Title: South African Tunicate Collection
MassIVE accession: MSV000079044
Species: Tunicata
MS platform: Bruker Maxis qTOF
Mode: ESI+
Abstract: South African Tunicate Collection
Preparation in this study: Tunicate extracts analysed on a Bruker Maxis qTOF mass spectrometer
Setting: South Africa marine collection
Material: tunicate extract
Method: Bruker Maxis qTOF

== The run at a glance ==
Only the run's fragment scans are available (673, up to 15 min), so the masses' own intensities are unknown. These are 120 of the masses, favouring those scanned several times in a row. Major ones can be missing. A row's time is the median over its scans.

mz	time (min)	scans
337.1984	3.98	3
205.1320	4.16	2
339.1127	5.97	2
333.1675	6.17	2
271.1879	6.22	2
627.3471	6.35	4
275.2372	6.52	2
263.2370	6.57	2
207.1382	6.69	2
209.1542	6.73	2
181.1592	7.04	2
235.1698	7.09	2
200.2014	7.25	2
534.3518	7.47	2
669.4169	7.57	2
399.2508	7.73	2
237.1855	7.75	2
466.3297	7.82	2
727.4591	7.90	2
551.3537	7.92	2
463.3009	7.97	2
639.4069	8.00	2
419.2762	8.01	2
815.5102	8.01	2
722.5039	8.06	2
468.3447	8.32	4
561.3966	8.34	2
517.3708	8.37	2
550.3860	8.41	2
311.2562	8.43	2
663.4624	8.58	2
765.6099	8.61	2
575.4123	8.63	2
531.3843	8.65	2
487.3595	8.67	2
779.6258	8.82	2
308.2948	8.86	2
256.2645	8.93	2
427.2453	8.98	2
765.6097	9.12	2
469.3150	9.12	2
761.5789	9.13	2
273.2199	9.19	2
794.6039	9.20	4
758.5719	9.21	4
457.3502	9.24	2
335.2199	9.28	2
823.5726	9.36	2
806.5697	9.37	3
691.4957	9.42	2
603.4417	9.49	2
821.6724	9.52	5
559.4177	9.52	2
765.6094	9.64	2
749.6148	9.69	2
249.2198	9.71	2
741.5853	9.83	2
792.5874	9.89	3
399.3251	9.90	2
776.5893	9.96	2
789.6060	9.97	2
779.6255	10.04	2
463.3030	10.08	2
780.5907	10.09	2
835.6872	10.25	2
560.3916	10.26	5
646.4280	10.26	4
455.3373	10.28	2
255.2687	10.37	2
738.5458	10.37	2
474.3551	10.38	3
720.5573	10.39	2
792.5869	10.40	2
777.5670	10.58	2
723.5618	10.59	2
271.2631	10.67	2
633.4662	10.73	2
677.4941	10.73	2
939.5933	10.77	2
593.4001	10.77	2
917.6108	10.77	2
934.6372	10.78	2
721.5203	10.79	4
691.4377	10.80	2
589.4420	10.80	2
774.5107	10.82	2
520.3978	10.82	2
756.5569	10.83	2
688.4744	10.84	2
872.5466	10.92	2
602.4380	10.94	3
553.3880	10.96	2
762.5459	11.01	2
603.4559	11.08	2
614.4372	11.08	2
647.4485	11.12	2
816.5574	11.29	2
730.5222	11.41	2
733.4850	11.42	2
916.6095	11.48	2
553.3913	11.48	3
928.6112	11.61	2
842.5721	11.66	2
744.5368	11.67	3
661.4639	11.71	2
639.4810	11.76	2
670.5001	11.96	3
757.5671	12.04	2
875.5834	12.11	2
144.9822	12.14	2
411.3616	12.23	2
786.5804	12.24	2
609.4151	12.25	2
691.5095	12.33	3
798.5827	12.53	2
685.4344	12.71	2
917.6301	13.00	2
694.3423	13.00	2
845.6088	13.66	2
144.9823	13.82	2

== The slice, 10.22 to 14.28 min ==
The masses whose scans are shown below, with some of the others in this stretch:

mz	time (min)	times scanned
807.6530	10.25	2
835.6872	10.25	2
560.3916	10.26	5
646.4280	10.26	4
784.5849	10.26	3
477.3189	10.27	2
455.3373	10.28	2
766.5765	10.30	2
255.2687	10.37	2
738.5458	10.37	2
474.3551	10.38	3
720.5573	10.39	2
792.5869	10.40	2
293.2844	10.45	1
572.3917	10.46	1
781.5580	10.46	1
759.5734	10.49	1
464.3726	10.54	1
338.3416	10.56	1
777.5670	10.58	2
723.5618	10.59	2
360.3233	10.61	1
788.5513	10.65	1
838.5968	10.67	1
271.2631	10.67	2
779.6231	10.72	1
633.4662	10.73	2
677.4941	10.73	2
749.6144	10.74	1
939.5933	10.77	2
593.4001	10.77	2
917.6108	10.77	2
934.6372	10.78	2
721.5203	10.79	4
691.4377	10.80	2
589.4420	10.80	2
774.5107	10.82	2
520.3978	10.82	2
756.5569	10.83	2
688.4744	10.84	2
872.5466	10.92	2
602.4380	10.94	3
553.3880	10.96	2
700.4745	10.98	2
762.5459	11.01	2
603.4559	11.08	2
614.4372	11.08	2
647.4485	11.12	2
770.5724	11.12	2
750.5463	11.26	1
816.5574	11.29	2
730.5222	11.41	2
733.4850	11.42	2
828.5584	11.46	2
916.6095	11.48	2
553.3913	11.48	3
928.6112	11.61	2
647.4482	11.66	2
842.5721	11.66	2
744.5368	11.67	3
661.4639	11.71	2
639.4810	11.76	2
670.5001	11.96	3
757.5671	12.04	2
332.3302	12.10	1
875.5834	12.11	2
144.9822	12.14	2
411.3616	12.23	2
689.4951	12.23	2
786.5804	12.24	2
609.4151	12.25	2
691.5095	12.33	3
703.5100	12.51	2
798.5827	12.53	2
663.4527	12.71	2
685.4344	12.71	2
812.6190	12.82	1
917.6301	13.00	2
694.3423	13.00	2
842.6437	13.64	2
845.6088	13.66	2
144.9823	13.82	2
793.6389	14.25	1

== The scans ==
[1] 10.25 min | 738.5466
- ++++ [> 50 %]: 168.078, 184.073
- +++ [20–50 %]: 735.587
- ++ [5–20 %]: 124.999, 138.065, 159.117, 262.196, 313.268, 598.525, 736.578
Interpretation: Level 3: PC O-34:5 | C42H76NO7P | [M+H]+. Only the total of carbons and double bonds is known.
Peaks: 159.117 C12H15+; 168.078 C5H15NO3P+

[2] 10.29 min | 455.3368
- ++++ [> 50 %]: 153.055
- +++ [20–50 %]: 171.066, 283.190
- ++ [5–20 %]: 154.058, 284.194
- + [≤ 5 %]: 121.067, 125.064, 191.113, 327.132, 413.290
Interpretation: Ion C26H47O6+, likely [M+H]+ of C26H46O6; structure open. Another ion of the same compound would help confirm this.
Peaks: 153.055 C8H9O3+; 171.066 C8H11O4+; 283.190 C16H27O4+ (loss of C10H20O2)

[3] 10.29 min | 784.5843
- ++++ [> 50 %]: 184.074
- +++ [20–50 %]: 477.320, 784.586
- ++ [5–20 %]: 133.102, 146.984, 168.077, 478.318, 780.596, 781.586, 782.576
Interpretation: Ion C44H83NO8P+, likely [M+H]+ of C44H82NO8P; structure open. Class: Glycerophospholipids.
Peaks: 133.102 C10H13+; 146.984 C4H4O4P+; 784.586 C44H83NO8P+ precursor

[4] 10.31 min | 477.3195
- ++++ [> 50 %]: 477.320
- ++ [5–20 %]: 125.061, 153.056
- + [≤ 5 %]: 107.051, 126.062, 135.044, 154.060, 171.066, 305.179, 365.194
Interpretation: Elutes with scan 2, and the two masses fit one molecule, C26H46O6, as [M+H]+ there and [M+Na]+ here. The ion is then C26H46NaO6+.
Peaks: 125.061 C7H9O2+; 135.044 C8H7O2+; 153.056 C8H9O3+; 171.066 C8H11O4+; 365.194 C18H30NaO6+ (loss of C8H16); 477.320 C26H46NaO6+ precursor

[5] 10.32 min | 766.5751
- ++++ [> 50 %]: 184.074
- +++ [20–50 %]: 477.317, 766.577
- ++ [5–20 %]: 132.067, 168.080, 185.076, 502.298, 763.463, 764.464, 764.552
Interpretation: Appears at about the same time as scan 3, and the two masses fit one molecule, C44H82NO8P, as [M+H]+ there and [M+H-H2O]+ here. That would make the ion C44H81NO7P+.
Peaks: 132.067 C5H10NO3+; 168.080 C5H15NO3P+; 477.317 C28H46O4P+; 502.298 C25H45NO7P+; 766.577 C44H81NO7P+ precursor

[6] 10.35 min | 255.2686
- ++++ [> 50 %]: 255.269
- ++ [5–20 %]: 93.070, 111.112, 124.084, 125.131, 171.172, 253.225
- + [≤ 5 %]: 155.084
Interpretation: Ion formula probably C17H35O+. This scan alone may not settle the call.

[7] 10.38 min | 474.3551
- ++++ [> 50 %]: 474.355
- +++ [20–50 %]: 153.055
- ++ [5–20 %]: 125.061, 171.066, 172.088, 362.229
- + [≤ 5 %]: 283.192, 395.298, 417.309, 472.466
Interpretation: Ion formula probably C29H48NO4+. This scan alone may not settle the call.
Peaks: 125.061 C7H9O2+; 153.055 C8H9O3+; 171.066 C8H11O4+; 283.192 C16H27O4+ (loss of C13H21N); 395.298 C27H39O2+; 474.355 C29H48NO4+ precursor

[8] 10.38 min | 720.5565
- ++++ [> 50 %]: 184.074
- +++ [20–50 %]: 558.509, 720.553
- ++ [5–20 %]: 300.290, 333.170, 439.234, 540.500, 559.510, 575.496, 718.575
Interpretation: Fragments are those of a phosphatidylcholine. Mass fits PC 31:0, C39H78NO8P, as [M+H]+. Sum composition; the individual chains are not resolved.
Peaks: 300.290 C18H38NO2+; 540.500 C33H66NO4+ (loss of C6H13O4P); 558.509 C33H68NO5+ (loss of C6H11O3P); 720.553 C39H79NO8P+ precursor

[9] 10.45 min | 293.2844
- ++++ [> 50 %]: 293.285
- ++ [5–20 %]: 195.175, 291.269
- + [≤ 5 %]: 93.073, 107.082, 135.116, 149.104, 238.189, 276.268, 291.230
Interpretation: Candidate ion formulas, none certain: C20H37O+ 0.67. Assuming C20H37O+: assigned ions: 195.175 C13H23O+, 135.116 C10H15+. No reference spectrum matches.

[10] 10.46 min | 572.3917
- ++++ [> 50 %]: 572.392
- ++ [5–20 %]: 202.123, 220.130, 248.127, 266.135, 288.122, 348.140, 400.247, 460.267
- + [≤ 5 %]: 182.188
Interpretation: No formula scored well. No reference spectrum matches.

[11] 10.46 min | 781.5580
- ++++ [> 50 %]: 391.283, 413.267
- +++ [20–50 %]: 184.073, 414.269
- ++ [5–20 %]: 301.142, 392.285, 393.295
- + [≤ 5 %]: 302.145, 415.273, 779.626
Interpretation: Ion formula C44H79NO8P+; adduct and structure open. Class: Glycerophospholipids. The selected precursor is its M+1 isotope peak.

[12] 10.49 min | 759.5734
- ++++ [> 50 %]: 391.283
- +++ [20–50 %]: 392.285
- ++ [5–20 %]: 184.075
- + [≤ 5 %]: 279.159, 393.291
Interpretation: Ion formula probably C44H80NaO8+.

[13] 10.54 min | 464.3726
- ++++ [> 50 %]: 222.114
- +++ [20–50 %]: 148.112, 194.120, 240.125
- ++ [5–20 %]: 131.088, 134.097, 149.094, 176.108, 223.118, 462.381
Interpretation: Ion formula C28H50NO4+; adduct and structure open. Class: Fatty Acyls. This scan alone may not settle the call.
Peaks: 134.097 C9H12N+; 148.112 C10H14N+; 176.108 C11H14NO+; 222.114 C12H16NO3+; 240.125 C12H18NO4+

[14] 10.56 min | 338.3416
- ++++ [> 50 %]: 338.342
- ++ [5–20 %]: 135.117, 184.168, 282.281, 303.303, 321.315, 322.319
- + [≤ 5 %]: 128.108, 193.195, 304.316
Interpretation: Likely the lipid FA 22:1 amide (C22H43NO, [M+H]+).

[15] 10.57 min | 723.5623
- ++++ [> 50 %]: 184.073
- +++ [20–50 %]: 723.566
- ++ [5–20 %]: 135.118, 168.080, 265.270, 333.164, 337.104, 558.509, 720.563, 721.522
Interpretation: A weak lead: PC 30:0, C38H76NO8P, [M+NH4]+.
Peaks: 135.118 C10H15+; 168.080 C5H15NO3P+; 558.509 C33H68NO5+ (loss of C5H12NO3P); 723.566 C38H80N2O8P+ precursor

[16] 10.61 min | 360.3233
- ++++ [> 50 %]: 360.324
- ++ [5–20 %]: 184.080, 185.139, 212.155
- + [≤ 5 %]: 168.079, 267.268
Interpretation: Elutes with scan 14, and together they fit one molecule, C22H43NO, as [M+H]+ there and [M+Na]+ here. So this ion is probably C22H43NNaO+.

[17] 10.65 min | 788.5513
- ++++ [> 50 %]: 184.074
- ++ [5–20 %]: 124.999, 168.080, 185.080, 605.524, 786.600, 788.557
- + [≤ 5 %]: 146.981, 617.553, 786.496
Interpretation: Ion formula probably C44H80NNaO7P+. Another ion of the same compound would help confirm this.
Peaks: 168.080 C12H10N+; 788.557 C44H80NNaO7P+ precursor

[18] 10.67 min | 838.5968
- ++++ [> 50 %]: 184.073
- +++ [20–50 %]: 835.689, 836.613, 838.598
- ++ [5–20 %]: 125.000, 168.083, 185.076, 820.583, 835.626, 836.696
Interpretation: Likely the lipid PS O-41:5 (C47H84NO9P, [M+H]+).
Peaks: 125.000 C2H6O4P+; 820.583 C47H83NO8P+ (loss of H2O); 838.598 C47H85NO9P+ precursor

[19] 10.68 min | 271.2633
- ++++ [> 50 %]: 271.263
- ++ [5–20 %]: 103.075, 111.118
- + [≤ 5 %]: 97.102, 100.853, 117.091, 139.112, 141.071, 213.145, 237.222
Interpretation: [M+H]+ of C17H34O2; a weak lead is Methyl hexadecanoate, CCCCCCCCCCCCCCCC(=O)OC or something close to it. Class: Fatty Acyls.
Chance of each structure for C17H34O2 [M+H]+: Methyl hexadecanoate, CCCCCCCCCCCCCCCC(=O)OC 44%; Ethyl pentadecanoate, CCCCCCCCCCCCCCC(=O)OCC 5%; none of these 51%
Peaks: 97.102 C7H13+ (loss of C10H22O2); 103.075 C5H11O2+ (loss of C12H24); 111.118 C8H15+ (loss of C9H20O2); 117.091 C6H13O2+ (loss of C11H22); 139.112 C9H15O+; 237.222 C16H29O+; 271.263 C17H35O2+ precursor

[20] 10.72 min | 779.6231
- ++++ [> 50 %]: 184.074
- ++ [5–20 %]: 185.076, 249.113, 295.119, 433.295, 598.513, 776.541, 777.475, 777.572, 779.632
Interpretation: Ion formula probably C42H88N2O8P+.
Peaks: 249.113 C14H17O4+; 779.632 C42H88N2O8P+ precursor

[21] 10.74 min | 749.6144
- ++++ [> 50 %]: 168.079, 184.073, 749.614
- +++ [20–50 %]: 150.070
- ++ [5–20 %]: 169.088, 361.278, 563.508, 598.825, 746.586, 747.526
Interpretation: A weak lead: PC O-33:1, C41H82NO7P, [M+NH4]+.
Peaks: 168.079 C5H15NO3P+; 749.614 C41H86N2O7P+ precursor

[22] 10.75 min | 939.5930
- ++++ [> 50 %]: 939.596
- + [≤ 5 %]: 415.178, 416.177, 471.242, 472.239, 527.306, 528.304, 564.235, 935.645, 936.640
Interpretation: [M+Na]+ of C56H84O10; a weak lead is CC(C)(C)c1cc(CCC(=O)OCC(CO)(COC(=O)CCc2cc(C(C)(C)C)c(O)c(C(C)(C)C)c2)COC(=O)CCc2cc(C(C)(C)C)c(O)c(C(C)(C)C)c2)cc(C(C)(C)C)c1O or something close to it.
Chance of each structure for C56H84O10 [M+Na]+: CC(C)(C)c1cc(CCC(=O)OCC(CO)(COC(=O)CCc2cc(C(C)(C)C)c(O)c(C(C)(C)C)c2)COC(=O)CCc2cc(C(C)(C)C)c(O)c(C(C)(C)C)c2)cc(C(C)(C)C)c1O 38%; COCC(COC(=O)CCc1cc(C(C)C)c(O)c(C(C)(C)C)c1)(COC(=O)CCc1cc(C(C)(C)C)c(O)c(C(C)(C)C)c1)COC(=O)CCc1cc(C(C)(C)C)c(O)c(C(C)(C)C)c1 5%; none of these 57%
Peaks: 415.178 C23H27O7+; 471.242 C27H35O7+; 527.306 C31H43O7+; 939.596 C56H84NaO10+ precursor

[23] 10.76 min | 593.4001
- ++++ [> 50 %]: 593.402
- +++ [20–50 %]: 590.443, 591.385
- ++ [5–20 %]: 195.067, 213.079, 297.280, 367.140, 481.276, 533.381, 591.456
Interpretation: Ion formula probably C32H58NaO8+. This scan alone may not settle the call.

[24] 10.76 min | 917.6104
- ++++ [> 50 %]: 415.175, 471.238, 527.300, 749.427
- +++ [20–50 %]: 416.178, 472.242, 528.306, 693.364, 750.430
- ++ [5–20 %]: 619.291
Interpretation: Elutes with scan 22, and together they fit one molecule, C56H84O10, as [M+Na]+ there and [M+H]+ here. [M+H]+ of C56H84O10; best candidate, uncertain: CC(C)(C)c1cc(CCC(=O)OCC(CO)(COC(=O)CCc2cc(C(C)(C)C)c(O)c(C(C)(C)C)c2)COC(=O)CCc2cc(C(C)(C)C)c(O)c(C(C)(C)C)c2)cc(C(C)(C)C)c1O.
Chance of each structure for C56H84O10 [M+H]+: CC(C)(C)c1cc(CCC(=O)OCC(CO)(COC(=O)CCc2cc(C(C)(C)C)c(O)c(C(C)(C)C)c2)COC(=O)CCc2cc(C(C)(C)C)c(O)c(C(C)(C)C)c2)cc(C(C)(C)C)c1O 66%; none of these 34%
Peaks: 415.175 C23H27O7+; 471.238 C27H35O7+; 527.300 C31H43O7+; 619.291 C36H43O9+; 693.364 C40H53O10+; 749.427 C44H61O10+ (loss of C12H24)

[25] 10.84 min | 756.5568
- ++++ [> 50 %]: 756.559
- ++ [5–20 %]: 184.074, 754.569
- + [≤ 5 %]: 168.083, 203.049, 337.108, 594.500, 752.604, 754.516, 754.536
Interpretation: phosphatidylcholine; PC 34:3; C42H78NO8P; [M+H]+. Only the total of carbons and double bonds is known.
Peaks: 594.500 C36H69NO3P+ (loss of C6H10O5); 756.559 C42H79NO8P+ precursor

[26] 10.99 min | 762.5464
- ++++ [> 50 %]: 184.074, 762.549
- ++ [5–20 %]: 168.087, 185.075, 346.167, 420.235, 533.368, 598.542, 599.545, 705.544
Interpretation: Lipid: PC O-36:7 (C44H76NO7P, [M+H]+).

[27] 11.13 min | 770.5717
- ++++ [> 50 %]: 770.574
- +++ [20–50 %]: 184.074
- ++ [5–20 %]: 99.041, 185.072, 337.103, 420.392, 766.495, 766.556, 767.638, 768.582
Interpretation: Level 4: C43H81NO8P+.

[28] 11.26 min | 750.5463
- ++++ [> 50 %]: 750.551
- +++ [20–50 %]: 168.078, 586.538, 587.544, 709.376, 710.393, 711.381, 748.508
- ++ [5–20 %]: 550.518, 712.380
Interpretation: Ion formula probably C43H77NO7P+. This scan alone may not settle the call.
Peaks: 168.078 C5H15NO3P+; 550.518 C35H68NO3+; 750.551 C43H77NO7P+ precursor

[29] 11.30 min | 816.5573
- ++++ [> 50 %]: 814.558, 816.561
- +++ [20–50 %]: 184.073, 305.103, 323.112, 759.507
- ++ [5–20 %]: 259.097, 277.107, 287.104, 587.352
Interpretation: The ion is best explained as C47H79NO8P+.
Peaks: 259.097 C15H15O4+; 287.104 C13H20O5P+; 587.352 C34H52O6P+

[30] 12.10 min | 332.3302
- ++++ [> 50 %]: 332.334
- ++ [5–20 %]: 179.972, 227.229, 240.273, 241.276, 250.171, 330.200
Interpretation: Ion formula probably C23H42N+.

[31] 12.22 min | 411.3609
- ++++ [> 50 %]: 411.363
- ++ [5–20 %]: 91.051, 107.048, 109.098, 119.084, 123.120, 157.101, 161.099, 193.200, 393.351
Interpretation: Ion formula probably C29H47O+.

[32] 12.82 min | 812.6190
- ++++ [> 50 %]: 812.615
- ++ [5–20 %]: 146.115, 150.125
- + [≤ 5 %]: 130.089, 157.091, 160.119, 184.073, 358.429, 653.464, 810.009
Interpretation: [M+H]+ of PC 38:3, C46H86NO8P (rule-based lipid annotation). Only the total of carbons and double bonds is known.

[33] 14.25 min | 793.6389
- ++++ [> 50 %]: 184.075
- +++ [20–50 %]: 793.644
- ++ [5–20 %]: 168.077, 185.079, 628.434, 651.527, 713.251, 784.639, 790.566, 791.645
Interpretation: Ion C43H90N2O8P+, likely [M+NH4]+ of C43H86NO8P; structure open. Class: Glycerophospholipids.

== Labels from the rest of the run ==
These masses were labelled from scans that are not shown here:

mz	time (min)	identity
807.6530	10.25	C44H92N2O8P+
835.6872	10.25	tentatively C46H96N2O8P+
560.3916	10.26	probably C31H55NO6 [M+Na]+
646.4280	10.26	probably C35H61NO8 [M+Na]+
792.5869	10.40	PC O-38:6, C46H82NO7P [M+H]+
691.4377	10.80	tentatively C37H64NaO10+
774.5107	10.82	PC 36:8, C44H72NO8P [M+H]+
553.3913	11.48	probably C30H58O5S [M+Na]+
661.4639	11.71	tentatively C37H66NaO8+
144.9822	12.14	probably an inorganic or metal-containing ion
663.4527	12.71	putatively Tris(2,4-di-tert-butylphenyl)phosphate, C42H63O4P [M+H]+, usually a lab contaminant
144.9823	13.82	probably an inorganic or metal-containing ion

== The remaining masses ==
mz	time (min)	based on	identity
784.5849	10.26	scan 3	probably C44H82NO8P [M+H]+
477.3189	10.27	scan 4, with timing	probably [M+Na]+ of the molecule that gives 455.3373 (C26H46O6)
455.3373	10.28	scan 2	probably C26H46O6 [M+H]+
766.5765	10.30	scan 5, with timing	probably [M+H-H2O]+ of the molecule that gives 784.5849 (C44H82NO8P)
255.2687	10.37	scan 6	tentatively C17H35O+
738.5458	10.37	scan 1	PC O-34:5, C42H76NO7P [M+H]+
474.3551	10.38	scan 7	tentatively C29H48NO4+
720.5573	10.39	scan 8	PC 31:0, C39H78NO8P [M+H]+
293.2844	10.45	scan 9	unknown
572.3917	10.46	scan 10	unknown
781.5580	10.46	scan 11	perhaps an isotope peak of C44H79NO8P+
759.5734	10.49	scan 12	tentatively C44H80NaO8+
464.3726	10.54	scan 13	probably C28H50NO4+
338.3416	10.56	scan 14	likely FA 22:1 amide, C22H43NO [M+H]+, usually a lab contaminant
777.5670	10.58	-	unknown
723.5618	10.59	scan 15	tentatively PC 30:0, C38H76NO8P [M+NH4]+
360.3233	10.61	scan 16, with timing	probably [M+Na]+ of the molecule that gives 338.3416 (likely FA 22:1 amide), usually a lab contaminant
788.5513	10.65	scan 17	tentatively C44H80NNaO7P+
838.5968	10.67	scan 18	likely PS O-41:5, C47H84NO9P [M+H]+
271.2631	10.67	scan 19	tentatively Methyl hexadecanoate or an isomer, C17H34O2 [M+H]+
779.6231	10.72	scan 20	tentatively C42H88N2O8P+
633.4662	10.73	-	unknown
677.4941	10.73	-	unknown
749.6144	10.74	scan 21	tentatively PC O-33:1, C41H82NO7P [M+NH4]+
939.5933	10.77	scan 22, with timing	probably [M+Na]+ of the molecule that gives 917.6108 (C56H84O10), usually a lab contaminant
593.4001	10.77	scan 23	tentatively C32H58NaO8+
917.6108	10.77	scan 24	tentatively CC(C)(C)c1cc(CCC(=O)OCC(CO)(COC(=O)CCc2cc(C(C)(C)C)c(O)c(C(C)(C)C)c2)COC(=O)CCc2cc(C(C)(C)C)c(O)c(C(C)(C)C)c2)cc(C(C)(C)C)c1O, C56H84O10 [M+H]+, usually a lab contaminant
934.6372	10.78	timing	probably [M+NH4]+ of the molecule that gives 917.6108 (C56H84O10), usually a lab contaminant
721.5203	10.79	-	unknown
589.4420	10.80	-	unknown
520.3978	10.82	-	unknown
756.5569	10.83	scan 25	PC 34:3, C42H78NO8P [M+H]+
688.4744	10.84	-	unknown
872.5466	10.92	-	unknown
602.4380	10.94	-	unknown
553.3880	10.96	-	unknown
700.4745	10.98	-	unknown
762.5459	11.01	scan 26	PC O-36:7, C44H76NO7P [M+H]+
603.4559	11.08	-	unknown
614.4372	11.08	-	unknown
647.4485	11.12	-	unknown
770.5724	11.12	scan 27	C43H81NO8P+
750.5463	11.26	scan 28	tentatively C43H77NO7P+
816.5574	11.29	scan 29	C47H79NO8P+
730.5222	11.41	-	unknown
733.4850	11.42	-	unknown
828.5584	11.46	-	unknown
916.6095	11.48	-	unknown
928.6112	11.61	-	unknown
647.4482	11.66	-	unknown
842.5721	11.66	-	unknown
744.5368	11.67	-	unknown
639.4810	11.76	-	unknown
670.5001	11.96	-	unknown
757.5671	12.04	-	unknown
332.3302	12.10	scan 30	tentatively C23H42N+
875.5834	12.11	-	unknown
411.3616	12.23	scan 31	tentatively C29H47O+
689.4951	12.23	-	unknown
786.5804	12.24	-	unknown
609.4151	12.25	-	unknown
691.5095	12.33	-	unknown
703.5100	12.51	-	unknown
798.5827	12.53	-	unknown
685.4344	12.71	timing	probably [M+Na]+ of the molecule that gives 663.4527 (putatively Tris(2,4-di-tert-butylphenyl)phosphate), usually a lab contaminant
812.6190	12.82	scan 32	PC 38:3, C46H86NO8P [M+H]+
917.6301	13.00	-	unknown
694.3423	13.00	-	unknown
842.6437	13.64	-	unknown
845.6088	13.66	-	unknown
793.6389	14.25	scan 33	probably C43H86NO8P [M+NH4]+

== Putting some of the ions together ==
- At 10.26 min, 2 masses probably come from one molecule, C44H82NO8P: 784.5849 [M+H]+ and 766.5765 [M+H-H2O]+.
- At 10.28 min, 2 masses probably come from one molecule, C26H46O6: 455.3373 [M+H]+ and 477.3189 [M+Na]+.
- At 10.56 min, 2 masses probably come from one molecule, likely FA 22:1 amide (C22H43NO), usually a lab contaminant: 338.3416 [M+H]+ and 360.3233 [M+Na]+.
- At 10.77 min, 3 masses probably come from one molecule, tentatively CC(C)(C)c1cc(CCC(=O)OCC(CO)(COC(=O)CCc2cc(C(C)(C)C)c(O)c(C(C)(C)C)c2)COC(=O)CCc2cc(C(C)(C)C)c(O)c(C(C)(C)C)c2)cc(C(C)(C)C)c1O (C56H84O10), usually a lab contaminant: 917.6108 [M+H]+, 939.5933 [M+Na]+ and 934.6372 [M+NH4]+.
- At 12.71 min, 2 masses probably come from one molecule, putatively Tris(2,4-di-tert-butylphenyl)phosphate (C42H63O4P), usually a lab contaminant: 663.4527 [M+H]+ and 685.4344 [M+Na]+.